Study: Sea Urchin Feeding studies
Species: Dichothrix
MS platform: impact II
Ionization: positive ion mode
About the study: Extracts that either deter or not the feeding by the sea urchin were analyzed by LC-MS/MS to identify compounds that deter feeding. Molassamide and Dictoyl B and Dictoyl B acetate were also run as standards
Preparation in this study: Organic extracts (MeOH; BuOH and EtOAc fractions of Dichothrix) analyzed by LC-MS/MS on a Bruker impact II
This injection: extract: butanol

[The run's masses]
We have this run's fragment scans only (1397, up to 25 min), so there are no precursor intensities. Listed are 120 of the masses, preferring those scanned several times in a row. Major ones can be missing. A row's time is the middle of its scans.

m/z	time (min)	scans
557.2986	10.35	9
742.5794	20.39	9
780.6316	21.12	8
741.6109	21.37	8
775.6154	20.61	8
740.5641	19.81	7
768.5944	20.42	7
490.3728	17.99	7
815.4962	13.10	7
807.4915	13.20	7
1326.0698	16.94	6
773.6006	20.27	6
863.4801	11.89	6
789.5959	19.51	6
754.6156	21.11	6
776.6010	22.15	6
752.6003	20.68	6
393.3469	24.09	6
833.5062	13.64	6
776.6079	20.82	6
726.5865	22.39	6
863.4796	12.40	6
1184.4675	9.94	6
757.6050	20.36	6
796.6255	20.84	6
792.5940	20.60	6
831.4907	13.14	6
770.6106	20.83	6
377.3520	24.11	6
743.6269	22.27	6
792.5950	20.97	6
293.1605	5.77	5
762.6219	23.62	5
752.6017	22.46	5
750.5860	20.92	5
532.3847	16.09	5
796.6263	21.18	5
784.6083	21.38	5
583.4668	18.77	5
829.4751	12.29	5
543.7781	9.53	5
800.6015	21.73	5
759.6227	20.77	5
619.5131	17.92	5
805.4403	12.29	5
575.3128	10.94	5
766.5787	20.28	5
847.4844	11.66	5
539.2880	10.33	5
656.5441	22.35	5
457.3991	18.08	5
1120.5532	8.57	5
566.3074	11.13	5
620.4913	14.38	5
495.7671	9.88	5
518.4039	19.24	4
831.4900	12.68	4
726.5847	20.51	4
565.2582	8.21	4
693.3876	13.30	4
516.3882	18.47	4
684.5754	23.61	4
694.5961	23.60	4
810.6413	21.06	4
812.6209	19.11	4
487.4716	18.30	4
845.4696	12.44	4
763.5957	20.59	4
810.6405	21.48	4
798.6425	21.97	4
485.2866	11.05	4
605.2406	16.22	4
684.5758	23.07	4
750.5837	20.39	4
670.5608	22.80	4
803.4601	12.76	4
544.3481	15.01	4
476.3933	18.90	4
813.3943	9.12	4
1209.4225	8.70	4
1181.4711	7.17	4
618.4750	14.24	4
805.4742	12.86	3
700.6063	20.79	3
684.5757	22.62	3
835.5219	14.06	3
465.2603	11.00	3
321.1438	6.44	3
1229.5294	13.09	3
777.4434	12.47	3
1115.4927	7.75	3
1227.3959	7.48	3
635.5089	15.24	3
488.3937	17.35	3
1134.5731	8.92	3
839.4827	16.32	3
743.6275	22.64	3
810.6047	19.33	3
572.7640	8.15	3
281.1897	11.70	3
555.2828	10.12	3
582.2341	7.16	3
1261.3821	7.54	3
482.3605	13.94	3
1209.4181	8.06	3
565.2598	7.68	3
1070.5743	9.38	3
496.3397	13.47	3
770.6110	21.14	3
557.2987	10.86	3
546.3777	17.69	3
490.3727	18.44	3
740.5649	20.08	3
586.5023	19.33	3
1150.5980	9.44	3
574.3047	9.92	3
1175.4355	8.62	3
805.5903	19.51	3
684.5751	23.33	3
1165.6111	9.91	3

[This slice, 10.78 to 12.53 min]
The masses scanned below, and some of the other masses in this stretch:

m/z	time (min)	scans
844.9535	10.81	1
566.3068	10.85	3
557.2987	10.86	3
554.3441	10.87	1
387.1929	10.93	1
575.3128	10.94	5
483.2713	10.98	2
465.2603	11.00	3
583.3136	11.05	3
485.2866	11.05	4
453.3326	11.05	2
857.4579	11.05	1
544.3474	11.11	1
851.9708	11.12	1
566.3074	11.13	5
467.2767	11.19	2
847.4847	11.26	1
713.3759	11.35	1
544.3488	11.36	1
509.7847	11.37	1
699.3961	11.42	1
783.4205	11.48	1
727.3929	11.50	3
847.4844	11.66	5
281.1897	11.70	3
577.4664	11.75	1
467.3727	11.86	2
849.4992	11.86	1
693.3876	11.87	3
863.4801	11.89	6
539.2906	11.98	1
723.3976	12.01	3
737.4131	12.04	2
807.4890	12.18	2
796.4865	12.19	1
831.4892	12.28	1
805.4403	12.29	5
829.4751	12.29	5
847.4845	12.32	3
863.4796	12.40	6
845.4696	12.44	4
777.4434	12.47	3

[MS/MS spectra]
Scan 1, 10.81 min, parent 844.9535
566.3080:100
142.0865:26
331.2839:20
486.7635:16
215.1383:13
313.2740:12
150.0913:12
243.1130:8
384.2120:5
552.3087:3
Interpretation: Fragments with one fitting formula: 150.0913 C9H12NO+, 142.0865 C7H12NO2+.

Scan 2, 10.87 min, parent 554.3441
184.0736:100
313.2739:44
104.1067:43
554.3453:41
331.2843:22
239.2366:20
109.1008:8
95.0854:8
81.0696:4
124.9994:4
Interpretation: Tentative composition C26H53NO9P+. Confidence 0.65.
Fragment ions: m/z 81.0696 C6H9+; m/z 95.0854 C7H11+; m/z 104.1067 C5H14NO+; m/z 109.1008 C8H13+; m/z 184.0736 C5H15NO4P+; m/z 239.2366 C16H31O+; m/z 313.2739 C19H37O3+; m/z 331.2843 C19H39O4+; m/z 554.3453 C26H53NO9P+ precursor

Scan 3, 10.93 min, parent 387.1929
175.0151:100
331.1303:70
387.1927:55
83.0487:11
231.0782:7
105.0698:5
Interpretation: Tentative composition C21H27N2O5+. A better scan would help confirm this.

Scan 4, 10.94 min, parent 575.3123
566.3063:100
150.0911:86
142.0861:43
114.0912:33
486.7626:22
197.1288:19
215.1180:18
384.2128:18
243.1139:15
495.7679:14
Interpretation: Fragments with one fitting formula: 150.0911 C9H12NO+, 142.0861 C7H12NO2+, 114.0912 C6H12NO+.

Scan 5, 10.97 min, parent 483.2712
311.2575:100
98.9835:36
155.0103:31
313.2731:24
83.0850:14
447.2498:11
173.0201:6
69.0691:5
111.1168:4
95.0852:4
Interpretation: Ion C22H44O9P+, likely [M+H]+ of C22H43O9P; structure open. Confidence 0.95. Class: Glycerophospholipids.
Fragment ions: m/z 69.0691 C5H9+; m/z 83.0850 C6H11+; m/z 98.9835 H4O4P+; m/z 111.1168 C8H15+; m/z 155.0103 C3H8O5P+; m/z 173.0201 C3H10O6P+; m/z 311.2575 C19H35O3+; m/z 313.2731 C19H37O3+; m/z 447.2498 C22H40O7P+ (loss of 2 H2O)

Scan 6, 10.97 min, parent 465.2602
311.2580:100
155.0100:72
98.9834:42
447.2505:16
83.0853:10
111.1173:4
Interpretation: Appears at about the same time as scan 5, and together they fit one molecule, C22H43O9P, as [M+H]+ there and [M+H-H2O]+ here. A weak lead: LPG 16:1, C22H43O9P, [M+H-H2O]+. Confidence 0.59.
Fragment ions: m/z 83.0853 C6H11+; m/z 98.9834 H4O4P+; m/z 155.0100 C3H8O5P+; m/z 311.2580 C19H35O3+; m/z 447.2505 C22H40O7P+ (loss of H2O)

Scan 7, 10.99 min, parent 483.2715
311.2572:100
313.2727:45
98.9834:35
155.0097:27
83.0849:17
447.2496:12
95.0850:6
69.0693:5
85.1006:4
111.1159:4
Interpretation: Elutes with scan 6, and the two masses fit one molecule, C22H43O9P, as [M+H-H2O]+ there and [M+H]+ here. The ion is then C22H44O9P+.
Fragment ions: m/z 69.0693 C5H9+; m/z 83.0849 C6H11+; m/z 85.1006 C6H13+; m/z 95.0850 C7H11+; m/z 98.9834 H4O4P+; m/z 155.0097 C3H8O5P+; m/z 311.2572 C19H35O3+; m/z 313.2727 C19H37O3+; m/z 447.2496 C22H40O7P+ (loss of 2 H2O)

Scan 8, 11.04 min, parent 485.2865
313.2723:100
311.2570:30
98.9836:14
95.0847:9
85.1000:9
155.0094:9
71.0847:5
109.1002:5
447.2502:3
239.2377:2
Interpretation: Lipid LPG 16:0 (C22H45O9P, [M+H]+); chains and positions are not fixed. Confidence 0.91.
Fragment ions: m/z 71.0847 C5H11+; m/z 85.1000 C6H13+; m/z 95.0847 C7H11+; m/z 98.9836 H4O4P+; m/z 109.1002 C8H13+; m/z 155.0094 C3H8O5P+; m/z 311.2570 C19H35O3+; m/z 313.2723 C19H37O3+

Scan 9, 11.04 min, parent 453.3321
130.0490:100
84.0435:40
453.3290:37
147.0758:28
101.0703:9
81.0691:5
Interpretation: The ion is C25H45N2O5+. Confidence 0.99. Class: Carboxylic acids and derivatives.
Fragment ions: m/z 81.0691 C6H9+; m/z 84.0435 C4H6NO+; m/z 101.0703 C4H9N2O+; m/z 130.0490 C5H8NO3+; m/z 147.0758 C5H11N2O3+; m/z 453.3290 C25H45N2O5+ precursor

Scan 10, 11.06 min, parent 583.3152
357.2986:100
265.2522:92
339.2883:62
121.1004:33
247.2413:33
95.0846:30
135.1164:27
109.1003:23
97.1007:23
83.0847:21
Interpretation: Ion C27H51O11S+, likely [M+H]+ of C27H50O11S; structure open. Confidence 0.89.
Fragment ions: m/z 83.0847 C6H11+; m/z 95.0846 C7H11+; m/z 97.1007 C7H13+; m/z 109.1003 C8H13+; m/z 121.1004 C9H13+; m/z 135.1164 C10H15+; m/z 247.2413 C18H31+; m/z 265.2522 C18H33O+; m/z 339.2883 C21H39O3+; m/z 357.2986 C21H41O4+

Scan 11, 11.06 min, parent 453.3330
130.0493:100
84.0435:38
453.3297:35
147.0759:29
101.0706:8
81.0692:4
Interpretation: The ion is C25H45N2O5+. Confidence 0.99. Class: Carboxylic acids and derivatives.
Fragment ions: m/z 81.0692 C6H9+; m/z 84.0435 C4H6NO+; m/z 101.0706 C4H9N2O+; m/z 130.0493 C5H8NO3+; m/z 147.0759 C5H11N2O3+; m/z 453.3297 C25H45N2O5+ precursor

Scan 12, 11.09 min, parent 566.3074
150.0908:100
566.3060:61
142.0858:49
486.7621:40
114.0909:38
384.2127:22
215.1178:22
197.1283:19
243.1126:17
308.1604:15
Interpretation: No confident match or formula.

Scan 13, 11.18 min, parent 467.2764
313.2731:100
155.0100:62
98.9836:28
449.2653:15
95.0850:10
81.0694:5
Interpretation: The ion is C22H44O8P+. Confidence 0.95. Class: Glycerophospholipids.
Fragment ions: m/z 81.0694 C6H9+; m/z 95.0850 C7H11+; m/z 98.9836 H4O4P+; m/z 155.0100 C3H8O5P+; m/z 313.2731 C19H37O3+; m/z 449.2653 C22H42O7P+ (loss of H2O)

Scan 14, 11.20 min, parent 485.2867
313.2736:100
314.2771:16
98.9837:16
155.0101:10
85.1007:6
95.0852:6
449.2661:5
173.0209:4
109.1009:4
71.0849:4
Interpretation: C22H45O9P, [M+H]+: LPG 16:0 or an isomer (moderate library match). Branching and the place of the chain on the backbone are not determined.
Fragment ions: m/z 109.1009 C8H13+; m/z 155.0101 C3H8O5P+; m/z 173.0209 C3H10O6P+; m/z 313.2736 C19H37O3+; m/z 449.2661 C22H42O7P+ (loss of 2 H2O)

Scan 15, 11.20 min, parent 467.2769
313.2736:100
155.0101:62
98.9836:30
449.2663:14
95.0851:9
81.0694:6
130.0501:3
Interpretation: The ion is C22H44O8P+. Confidence 0.95.
Fragment ions: m/z 81.0694 C6H9+; m/z 95.0851 C7H11+; m/z 98.9836 H4O4P+; m/z 155.0101 C3H8O5P+; m/z 313.2736 C19H37O3+; m/z 449.2663 C22H42O7P+ (loss of H2O)

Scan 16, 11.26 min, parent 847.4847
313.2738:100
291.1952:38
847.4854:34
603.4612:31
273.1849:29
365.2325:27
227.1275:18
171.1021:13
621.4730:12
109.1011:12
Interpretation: Fragments with one fitting formula: 171.1021 C9H15O3+, 109.1011 C8H13+.

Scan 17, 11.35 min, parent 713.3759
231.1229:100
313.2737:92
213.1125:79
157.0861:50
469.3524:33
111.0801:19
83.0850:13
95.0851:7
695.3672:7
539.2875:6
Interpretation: Fragments with one fitting formula: 157.0861 C8H13O3+, 95.0851 C7H11+, 83.0850 C6H11+. Candidate ion formulas, none certain: C35H58N2O11P+, score 0.12.

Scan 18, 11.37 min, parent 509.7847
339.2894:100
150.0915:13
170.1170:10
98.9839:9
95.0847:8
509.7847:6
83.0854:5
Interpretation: Fragments with one fitting formula: 150.0915 C9H12NO+, 95.0847 C7H11+.

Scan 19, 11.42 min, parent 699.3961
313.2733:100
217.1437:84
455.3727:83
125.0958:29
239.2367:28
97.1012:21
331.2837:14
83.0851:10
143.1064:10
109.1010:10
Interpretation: Fragments with one fitting formula: 143.1064 C8H15O2+, 109.1010 C8H13+, 97.1012 C7H13+, 83.0851 C6H11+. Candidate ion formulas, none certain: C36H59O13+, score 0.46.

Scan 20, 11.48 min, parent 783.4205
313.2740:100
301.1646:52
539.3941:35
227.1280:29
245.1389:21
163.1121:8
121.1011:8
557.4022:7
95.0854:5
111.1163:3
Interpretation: Fragments with one fitting formula: 163.1121 C11H15O+, 121.1011 C9H13+.

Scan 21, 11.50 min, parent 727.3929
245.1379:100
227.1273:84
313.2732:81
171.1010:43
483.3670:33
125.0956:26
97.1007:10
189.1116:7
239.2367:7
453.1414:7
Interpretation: A weak lead: SQDG 25:1;O2, C34H62O14S, [M+H]+. Confidence 0.52.
Fragment ions: m/z 97.1007 C7H13+; m/z 125.0956 C8H13O+; m/z 171.1010 C9H15O3+; m/z 189.1116 C9H17O4+; m/z 227.1273 C12H19O4+; m/z 239.2367 C16H31O+; m/z 245.1379 C12H21O5+; m/z 313.2732 C19H37O3+; m/z 453.1414 C18H29O11S+

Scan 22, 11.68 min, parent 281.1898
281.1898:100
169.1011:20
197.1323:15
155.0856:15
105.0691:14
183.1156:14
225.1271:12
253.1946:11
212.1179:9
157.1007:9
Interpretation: The ion is C20H25O+. Confidence 1.00.
Fragment ions: m/z 105.0691 C8H9+; m/z 155.0856 C12H11+; m/z 157.1007 C12H13+; m/z 169.1011 C13H13+; m/z 183.1156 C14H15+ (loss of C6H10O); m/z 197.1323 C15H17+ (loss of C5H8O); m/z 225.1271 C16H17O+ (loss of C4H8); m/z 253.1946 C19H25+ (loss of CO); m/z 281.1898 C20H25O+ precursor

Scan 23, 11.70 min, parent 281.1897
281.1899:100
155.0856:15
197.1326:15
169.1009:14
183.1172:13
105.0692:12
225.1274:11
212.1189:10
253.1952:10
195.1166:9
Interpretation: The ion is C20H25O+. Confidence 1.00.
Fragment ions: m/z 105.0692 C8H9+; m/z 155.0856 C12H11+; m/z 169.1009 C13H13+; m/z 183.1172 C14H15+ (loss of C6H10O); m/z 195.1166 C15H15+ (loss of C5H10O); m/z 197.1326 C15H17+ (loss of C5H8O); m/z 212.1189 C15H16O+•; m/z 225.1274 C16H17O+ (loss of C4H8); m/z 253.1952 C19H25+ (loss of CO); m/z 281.1899 C20H25O+ precursor

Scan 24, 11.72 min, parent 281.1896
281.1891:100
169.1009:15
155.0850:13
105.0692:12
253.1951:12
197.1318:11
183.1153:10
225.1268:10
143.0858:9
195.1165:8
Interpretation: The ion is C20H25O+. Confidence 1.00.
Fragment ions: m/z 105.0692 C8H9+; m/z 143.0858 C11H11+; m/z 155.0850 C12H11+; m/z 169.1009 C13H13+; m/z 195.1165 C15H15+ (loss of C5H10O); m/z 197.1318 C15H17+ (loss of C5H8O); m/z 225.1268 C16H17O+ (loss of C4H8); m/z 253.1951 C19H25+ (loss of CO); m/z 281.1891 C20H25O+ precursor

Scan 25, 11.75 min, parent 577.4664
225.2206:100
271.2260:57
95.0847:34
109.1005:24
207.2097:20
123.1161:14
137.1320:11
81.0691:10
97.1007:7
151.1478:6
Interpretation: Tentative composition C32H65O8+. Confidence 0.87.
Fragment ions: m/z 81.0691 C6H9+; m/z 95.0847 C7H11+; m/z 97.1007 C7H13+; m/z 109.1005 C8H13+; m/z 123.1161 C9H15+; m/z 137.1320 C10H17+; m/z 151.1478 C11H19+; m/z 207.2097 C15H27+; m/z 225.2206 C15H29O+; m/z 271.2260 C16H31O3+

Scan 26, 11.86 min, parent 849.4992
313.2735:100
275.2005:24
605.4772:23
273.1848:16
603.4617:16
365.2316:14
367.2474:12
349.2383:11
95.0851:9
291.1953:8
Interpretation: Fragments with one fitting formula: 95.0851 C7H11+.

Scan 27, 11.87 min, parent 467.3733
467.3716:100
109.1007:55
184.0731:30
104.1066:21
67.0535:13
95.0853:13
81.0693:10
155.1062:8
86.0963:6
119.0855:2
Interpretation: Fragments with one fitting formula: 109.1007 C8H13+, 104.1066 C5H14NO+, 95.0853 C7H11+, 86.0963 C5H12N+, 81.0693 C6H9+, 67.0535 C5H7+. Candidate ion formulas, none certain: C29H47N4O+, score 0.42.

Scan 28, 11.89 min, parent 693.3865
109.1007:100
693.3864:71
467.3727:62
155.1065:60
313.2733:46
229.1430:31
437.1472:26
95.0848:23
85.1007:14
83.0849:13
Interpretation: Candidate ion formulas, none certain: C34H61O12S+, score 0.70. Top candidate: [M+H]+ of C34H60O12S. Assuming C34H61O12S+: assigned ions: 467.3727 C28H51O5+, 437.1472 C18H29O10S+, 313.2733 C19H37O3+, 229.1430 C12H21O4+, 155.1065 C9H15O2+, 109.1007 C8H13+, 95.0848 C7H11+, 85.1007 C6H13+, 83.0849 C6H11+.

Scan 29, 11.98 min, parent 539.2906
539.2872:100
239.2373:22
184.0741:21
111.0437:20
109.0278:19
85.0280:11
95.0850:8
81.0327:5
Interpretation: Fragments with one fitting formula: 95.0850 C7H11+, 85.0280 C4H5O2+. Candidate ion formulas, none certain: C22H43N4O11+, score 0.09.

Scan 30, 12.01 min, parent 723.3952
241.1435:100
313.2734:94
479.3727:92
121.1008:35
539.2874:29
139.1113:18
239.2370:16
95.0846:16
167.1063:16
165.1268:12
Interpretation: Fragments with one fitting formula: 121.1008 C9H13+, 95.0846 C7H11+. Candidate ion formulas, none certain: C35H63O13S+, score 0.16.

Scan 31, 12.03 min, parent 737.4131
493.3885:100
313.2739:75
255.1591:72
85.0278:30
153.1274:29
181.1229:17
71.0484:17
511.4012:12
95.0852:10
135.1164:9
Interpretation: Fragments with one fitting formula: 153.1274 C10H17O+, 135.1164 C10H15+, 95.0852 C7H11+, 85.0278 C4H5O2+. Candidate ion formulas, none certain: C45H57N2O7+, score 0.25.

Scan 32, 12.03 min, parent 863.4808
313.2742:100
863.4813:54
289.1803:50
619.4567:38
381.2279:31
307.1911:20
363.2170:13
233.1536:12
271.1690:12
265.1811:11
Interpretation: Not annotated.

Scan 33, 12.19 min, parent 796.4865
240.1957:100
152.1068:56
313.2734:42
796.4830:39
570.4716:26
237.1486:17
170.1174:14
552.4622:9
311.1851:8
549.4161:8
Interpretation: Fragments with one fitting formula: 170.1174 C9H16NO2+, 152.1068 C9H14NO+.

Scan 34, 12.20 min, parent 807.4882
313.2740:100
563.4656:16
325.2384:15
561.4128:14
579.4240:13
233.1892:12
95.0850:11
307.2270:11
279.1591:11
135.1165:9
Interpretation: Fragments with one fitting formula: 135.1165 C10H15+, 95.0850 C7H11+.

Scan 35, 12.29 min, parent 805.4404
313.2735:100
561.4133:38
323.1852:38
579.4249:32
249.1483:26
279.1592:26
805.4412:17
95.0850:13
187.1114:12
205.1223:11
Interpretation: Fragments with one fitting formula: 95.0850 C7H11+.

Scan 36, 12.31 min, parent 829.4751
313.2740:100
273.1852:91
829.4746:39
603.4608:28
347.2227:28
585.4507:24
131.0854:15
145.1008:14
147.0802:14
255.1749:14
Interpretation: Fragments with one fitting formula: 145.1008 C11H13+, 131.0854 C10H11+.

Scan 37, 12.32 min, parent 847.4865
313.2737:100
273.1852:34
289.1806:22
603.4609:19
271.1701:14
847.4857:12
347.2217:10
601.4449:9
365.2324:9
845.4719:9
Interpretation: Not annotated.

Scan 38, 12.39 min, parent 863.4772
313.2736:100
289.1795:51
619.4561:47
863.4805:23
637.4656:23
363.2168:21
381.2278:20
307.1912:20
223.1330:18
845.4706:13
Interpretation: Unknown.

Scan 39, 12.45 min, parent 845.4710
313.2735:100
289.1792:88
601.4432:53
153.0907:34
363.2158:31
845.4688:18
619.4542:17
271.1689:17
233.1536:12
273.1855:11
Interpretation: Not annotated.

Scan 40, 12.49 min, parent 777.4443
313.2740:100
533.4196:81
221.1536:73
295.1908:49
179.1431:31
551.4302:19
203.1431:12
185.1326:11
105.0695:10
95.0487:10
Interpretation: Fragments with one fitting formula: 105.0695 C8H9+.

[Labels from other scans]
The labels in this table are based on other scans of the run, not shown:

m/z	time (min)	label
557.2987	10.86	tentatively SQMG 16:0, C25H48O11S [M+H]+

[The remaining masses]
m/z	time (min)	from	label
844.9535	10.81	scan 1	no label
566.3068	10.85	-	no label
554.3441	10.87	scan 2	tentatively C26H53NO9P+
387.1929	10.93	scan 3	tentatively C21H27N2O5+
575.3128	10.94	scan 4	no label
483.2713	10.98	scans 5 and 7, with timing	probably [M+H]+ of the molecule that gives 465.2603 (tentatively LPG 16:1)
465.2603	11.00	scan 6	tentatively LPG 16:1, C22H43O9P [M+H-H2O]+
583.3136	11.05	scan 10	probably C27H50O11S [M+H]+
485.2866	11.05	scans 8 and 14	LPG 16:0, C22H45O9P [M+H]+
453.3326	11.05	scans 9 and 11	C25H45N2O5+
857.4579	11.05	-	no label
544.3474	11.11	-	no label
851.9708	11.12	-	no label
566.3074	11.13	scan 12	no label
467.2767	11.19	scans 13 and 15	C22H44O8P+
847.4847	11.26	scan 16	no label
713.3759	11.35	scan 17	no label
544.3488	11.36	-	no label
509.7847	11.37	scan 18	no label
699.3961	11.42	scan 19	no label
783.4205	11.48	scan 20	no label
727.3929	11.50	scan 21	tentatively SQDG 25:1;O2, C34H62O14S [M+H]+
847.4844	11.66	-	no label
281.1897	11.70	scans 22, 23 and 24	C20H25O+
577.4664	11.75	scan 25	tentatively C32H65O8+
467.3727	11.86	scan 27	no label
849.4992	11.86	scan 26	no label
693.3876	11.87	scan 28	no label
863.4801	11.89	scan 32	no label
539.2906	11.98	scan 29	no label
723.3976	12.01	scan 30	no label
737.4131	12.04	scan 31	no label
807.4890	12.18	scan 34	no label
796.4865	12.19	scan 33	no label
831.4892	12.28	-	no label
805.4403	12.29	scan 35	no label
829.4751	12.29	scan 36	no label
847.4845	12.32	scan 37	no label
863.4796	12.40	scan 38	no label
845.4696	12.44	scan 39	no label
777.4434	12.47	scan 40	no label

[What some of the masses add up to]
- At 11.00 min, 2 masses probably come from one molecule, tentatively LPG 16:1 (C22H43O9P): 465.2603 [M+H-H2O]+ and 483.2713 [M+H]+.